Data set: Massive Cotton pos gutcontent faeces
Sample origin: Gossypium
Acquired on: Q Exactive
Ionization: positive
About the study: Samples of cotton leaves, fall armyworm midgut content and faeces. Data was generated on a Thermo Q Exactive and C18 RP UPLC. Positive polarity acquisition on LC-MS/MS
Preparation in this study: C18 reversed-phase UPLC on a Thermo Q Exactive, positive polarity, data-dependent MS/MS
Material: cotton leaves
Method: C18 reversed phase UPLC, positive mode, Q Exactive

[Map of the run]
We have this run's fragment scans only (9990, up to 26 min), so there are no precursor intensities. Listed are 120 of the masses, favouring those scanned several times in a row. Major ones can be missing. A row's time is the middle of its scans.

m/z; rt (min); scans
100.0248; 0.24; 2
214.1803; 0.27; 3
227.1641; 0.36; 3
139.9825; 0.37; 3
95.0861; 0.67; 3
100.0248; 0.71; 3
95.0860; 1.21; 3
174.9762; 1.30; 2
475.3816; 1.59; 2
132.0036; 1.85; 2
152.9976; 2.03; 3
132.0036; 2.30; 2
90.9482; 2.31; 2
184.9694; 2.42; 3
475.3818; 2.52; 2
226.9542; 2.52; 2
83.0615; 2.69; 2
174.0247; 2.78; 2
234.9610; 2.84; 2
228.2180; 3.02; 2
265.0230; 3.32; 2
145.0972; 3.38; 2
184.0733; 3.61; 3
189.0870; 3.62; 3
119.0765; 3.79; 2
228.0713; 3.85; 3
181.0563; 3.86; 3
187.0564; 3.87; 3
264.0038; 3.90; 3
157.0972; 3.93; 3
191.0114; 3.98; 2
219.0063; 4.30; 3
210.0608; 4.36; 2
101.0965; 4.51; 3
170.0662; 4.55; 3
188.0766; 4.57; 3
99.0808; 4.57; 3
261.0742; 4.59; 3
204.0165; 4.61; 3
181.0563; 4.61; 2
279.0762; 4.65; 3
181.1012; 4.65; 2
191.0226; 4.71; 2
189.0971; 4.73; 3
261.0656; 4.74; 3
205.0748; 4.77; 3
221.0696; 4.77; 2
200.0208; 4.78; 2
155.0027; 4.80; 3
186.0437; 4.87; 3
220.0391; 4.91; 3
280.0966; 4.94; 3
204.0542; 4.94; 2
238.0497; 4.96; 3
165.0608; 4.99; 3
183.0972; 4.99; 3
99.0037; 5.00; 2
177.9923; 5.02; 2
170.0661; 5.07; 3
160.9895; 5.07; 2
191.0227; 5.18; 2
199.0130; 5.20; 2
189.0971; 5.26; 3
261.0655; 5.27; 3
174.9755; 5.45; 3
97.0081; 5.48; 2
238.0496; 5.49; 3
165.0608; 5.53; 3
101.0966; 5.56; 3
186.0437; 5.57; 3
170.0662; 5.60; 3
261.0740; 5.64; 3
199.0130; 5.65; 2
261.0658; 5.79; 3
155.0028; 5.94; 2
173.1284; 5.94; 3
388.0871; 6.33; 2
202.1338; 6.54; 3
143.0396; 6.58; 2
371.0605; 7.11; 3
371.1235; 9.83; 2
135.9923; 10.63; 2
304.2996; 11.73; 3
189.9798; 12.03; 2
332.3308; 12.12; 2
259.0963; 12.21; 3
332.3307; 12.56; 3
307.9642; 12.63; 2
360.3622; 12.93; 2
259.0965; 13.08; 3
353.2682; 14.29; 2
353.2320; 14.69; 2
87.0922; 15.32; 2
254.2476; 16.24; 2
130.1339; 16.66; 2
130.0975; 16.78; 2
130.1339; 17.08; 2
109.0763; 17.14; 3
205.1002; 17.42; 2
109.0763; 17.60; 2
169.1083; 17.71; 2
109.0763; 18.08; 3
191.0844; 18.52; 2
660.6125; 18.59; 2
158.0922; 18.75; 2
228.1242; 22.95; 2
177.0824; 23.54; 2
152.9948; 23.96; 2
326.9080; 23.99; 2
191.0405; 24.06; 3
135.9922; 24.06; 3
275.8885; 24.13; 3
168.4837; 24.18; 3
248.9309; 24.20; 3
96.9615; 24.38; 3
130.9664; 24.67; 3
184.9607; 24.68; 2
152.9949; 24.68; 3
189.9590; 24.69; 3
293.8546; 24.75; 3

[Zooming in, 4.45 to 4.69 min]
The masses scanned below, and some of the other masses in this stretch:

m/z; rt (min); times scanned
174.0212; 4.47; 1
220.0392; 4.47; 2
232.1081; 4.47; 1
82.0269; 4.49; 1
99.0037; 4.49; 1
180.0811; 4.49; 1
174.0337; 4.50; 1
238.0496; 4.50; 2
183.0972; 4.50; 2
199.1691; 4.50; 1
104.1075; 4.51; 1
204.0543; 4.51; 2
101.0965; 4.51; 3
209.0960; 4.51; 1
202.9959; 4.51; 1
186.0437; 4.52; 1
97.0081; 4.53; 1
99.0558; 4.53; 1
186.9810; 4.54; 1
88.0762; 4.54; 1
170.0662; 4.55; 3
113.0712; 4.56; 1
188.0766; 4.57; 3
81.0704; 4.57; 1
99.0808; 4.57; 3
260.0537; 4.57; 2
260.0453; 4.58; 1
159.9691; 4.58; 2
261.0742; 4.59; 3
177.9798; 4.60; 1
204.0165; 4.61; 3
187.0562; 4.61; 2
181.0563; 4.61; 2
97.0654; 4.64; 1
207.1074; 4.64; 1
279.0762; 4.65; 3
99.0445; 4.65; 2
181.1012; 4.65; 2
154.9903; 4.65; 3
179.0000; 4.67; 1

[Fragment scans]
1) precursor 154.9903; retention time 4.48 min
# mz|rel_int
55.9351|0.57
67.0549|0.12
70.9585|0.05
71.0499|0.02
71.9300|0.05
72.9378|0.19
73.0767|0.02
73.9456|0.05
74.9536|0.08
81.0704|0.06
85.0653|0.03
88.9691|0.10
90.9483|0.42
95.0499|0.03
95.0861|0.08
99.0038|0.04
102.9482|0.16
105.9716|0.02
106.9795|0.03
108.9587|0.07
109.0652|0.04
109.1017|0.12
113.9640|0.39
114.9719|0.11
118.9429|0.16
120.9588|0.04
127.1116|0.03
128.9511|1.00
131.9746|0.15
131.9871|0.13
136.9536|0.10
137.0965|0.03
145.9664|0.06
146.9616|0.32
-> Likely inorganic or metal-containing ion.

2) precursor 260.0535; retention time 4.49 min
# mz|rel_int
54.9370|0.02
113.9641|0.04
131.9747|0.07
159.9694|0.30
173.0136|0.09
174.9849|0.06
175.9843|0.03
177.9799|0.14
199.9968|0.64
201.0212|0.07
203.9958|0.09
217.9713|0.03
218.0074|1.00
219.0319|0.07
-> Precursor loses C3H6 to 218.0074. Tentative formulas, best first: C6H15NO8P+, score 0.09.

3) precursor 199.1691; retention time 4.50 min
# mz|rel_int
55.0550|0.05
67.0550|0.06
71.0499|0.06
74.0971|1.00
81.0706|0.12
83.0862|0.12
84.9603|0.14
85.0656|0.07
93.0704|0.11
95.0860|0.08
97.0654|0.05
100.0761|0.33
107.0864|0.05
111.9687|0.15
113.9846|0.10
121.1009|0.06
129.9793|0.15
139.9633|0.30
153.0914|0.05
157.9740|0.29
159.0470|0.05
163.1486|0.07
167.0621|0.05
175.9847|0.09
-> C12H23O2+; most likely C12H22O2 as [M+H]+. No structure assigned. Some main peaks are unassigned, so the spectrum may be mixed.

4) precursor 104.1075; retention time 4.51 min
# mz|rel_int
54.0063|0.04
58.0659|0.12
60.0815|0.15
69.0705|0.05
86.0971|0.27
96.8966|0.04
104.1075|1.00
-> Composition C5H14NO+; not identified further.
Peaks: m/z 58.0659 C3H8N+ (loss of C2H6O); m/z 60.0815 C3H10N+ (loss of C2H4O); m/z 69.0705 C5H9+ (loss of H2O + NH3); m/z 86.0971 C5H12N+ (loss of H2O); m/z 104.1075 precursor

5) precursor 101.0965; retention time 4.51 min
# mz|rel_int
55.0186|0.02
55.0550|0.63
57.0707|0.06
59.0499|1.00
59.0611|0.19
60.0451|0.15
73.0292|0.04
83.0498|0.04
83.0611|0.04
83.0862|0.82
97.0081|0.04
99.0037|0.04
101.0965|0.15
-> C6H13O+; most likely C6H12O as [M+H]+. No structure assigned.
Peaks: m/z 55.0550 C4H7+ (loss of C2H6O); m/z 57.0707 C4H9+ (loss of C2H4O); m/z 59.0499 C3H7O+ (loss of C3H6); m/z 83.0862 C6H11+ (loss of H2O); m/z 101.0965 precursor
Structure candidates for C6H12O [M+H]+, most likely first: Ethyl isopropyl ketone, CCC(=O)C(C)C (0.12); Methyl isobutyl ketone, CC(=O)CC(C)C (0.03); not listed (0.85)

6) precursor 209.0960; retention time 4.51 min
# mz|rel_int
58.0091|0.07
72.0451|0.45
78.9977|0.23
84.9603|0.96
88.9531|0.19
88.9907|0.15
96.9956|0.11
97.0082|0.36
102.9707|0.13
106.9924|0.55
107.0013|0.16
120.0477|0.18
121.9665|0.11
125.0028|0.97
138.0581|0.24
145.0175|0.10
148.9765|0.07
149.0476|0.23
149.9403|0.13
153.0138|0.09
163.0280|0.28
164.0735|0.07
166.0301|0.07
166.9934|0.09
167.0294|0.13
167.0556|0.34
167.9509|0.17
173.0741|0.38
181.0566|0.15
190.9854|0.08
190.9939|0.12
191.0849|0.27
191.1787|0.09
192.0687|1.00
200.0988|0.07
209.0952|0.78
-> Fragments with one fitting formula: 72.0451 C3H6NO+.

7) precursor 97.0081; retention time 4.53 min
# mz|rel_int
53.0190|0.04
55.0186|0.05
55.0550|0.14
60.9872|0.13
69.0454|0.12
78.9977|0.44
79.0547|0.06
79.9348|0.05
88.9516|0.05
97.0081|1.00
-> Precursor loses H2O to 78.9977, 2 H2O to 60.9872.

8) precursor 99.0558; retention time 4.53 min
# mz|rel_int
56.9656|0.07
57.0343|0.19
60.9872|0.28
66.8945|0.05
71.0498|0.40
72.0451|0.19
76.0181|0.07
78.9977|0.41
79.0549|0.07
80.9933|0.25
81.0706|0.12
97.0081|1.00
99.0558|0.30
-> Precursor loses HCN to 72.0451. Fragments with one fitting formula: 72.0451 C3H6NO+, 71.0498 C4H7O+, 57.0343 C3H5O+.

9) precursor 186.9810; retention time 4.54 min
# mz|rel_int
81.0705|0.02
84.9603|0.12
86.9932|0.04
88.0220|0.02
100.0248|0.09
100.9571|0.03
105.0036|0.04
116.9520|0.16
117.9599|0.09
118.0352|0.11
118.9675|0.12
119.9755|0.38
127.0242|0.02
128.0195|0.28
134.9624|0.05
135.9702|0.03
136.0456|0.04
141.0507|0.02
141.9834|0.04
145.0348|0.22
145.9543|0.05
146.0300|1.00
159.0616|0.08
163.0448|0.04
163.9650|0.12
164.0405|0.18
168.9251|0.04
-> Likely inorganic or metal-containing ion.

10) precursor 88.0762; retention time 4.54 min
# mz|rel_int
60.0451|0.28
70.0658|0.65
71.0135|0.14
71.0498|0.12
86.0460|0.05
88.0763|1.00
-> C4H10NO+; most likely C4H9NO as [M+H]+. No structure assigned.
Peaks: m/z 60.0451 C2H6NO+ (loss of C2H4); m/z 70.0658 C4H8N+ (loss of H2O); m/z 71.0498 C4H7O+ (loss of NH3); m/z 88.0763 precursor
Structure candidates for C4H9NO [M+H]+, most likely first: N-ethylacetamide, CCNC(C)=O (0.43); 3-methylazetidin-2-ol, CC1CNC1O (0.06); 1-methylazetidin-2-ol, CN1CCC1O (0.06); 2-methylazetidin-2-ol, CC1(O)CCN1 (0.04); not listed (0.41)

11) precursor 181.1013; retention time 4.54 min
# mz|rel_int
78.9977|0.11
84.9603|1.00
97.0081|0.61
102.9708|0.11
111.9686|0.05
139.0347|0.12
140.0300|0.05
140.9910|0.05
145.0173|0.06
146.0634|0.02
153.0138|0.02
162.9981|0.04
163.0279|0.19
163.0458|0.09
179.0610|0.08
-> Reads as calcium adduct ion (CaC8H17N2+).

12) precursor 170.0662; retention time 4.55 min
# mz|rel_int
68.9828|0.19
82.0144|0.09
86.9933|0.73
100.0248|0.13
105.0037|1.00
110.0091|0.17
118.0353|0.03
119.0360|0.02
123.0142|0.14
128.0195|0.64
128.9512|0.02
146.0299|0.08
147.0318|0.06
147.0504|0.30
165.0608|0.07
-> Reads as magnesium adduct ion (MgC6H12NO3+).

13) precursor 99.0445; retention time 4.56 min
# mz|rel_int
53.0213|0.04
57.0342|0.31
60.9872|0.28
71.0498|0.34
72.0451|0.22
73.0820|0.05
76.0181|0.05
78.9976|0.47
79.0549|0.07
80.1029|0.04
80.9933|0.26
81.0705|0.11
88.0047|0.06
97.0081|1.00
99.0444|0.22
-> Tentative composition C5H7O2+. Possibly formed in the source.

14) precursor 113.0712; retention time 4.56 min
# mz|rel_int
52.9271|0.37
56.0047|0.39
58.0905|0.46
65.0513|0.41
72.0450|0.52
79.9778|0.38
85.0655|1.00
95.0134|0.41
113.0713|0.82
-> Tentative composition C5H9N2O+. A better scan would help confirm this.

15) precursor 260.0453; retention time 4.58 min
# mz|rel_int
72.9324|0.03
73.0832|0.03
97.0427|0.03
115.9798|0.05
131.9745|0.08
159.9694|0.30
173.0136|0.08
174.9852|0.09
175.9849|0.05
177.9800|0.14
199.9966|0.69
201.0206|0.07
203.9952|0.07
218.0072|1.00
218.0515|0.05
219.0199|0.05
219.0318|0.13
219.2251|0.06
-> Reads as iron adduct ion (FeC8H16N2O4+).

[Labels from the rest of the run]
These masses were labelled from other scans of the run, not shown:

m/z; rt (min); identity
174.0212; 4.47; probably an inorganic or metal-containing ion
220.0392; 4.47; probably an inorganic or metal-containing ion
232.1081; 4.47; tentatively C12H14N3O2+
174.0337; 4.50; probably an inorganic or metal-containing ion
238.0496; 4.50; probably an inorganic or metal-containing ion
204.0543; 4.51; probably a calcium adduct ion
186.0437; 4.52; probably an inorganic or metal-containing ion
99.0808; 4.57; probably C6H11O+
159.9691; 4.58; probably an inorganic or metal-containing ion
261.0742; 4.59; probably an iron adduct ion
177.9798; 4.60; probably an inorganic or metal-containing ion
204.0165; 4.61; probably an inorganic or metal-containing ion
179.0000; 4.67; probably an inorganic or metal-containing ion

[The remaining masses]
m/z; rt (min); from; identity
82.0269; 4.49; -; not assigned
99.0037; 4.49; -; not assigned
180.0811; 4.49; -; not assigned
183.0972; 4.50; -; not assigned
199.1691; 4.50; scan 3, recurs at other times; probably C12H22O2 [M+H]+ (the spectrum may be mixed) (perhaps background, or a peak's tail)
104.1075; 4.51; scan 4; C5H14NO+
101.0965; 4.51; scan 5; probably C6H12O [M+H]+
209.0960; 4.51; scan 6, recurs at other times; not assigned (perhaps background, or a peak's tail)
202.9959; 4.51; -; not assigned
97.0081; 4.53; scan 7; not assigned
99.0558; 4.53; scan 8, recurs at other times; not assigned (perhaps background, or a peak's tail)
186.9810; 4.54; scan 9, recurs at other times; probably an inorganic or metal-containing ion (perhaps background, or a peak's tail)
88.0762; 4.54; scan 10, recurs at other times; probably C4H9NO [M+H]+ (perhaps background, or a peak's tail)
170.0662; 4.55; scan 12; probably a magnesium adduct ion
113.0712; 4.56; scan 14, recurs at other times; tentatively C5H9N2O+ (perhaps background, or a peak's tail)
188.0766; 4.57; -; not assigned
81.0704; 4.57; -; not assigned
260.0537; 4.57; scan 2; not assigned
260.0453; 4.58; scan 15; probably an iron adduct ion
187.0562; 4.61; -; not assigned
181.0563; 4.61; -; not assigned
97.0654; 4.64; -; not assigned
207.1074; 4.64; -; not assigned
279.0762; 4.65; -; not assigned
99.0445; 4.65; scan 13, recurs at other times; tentatively C5H7O2+ (perhaps background, or a peak's tail)
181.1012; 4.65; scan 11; probably a calcium adduct ion
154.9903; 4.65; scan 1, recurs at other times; probably an inorganic or metal-containing ion (perhaps background, or a peak's tail)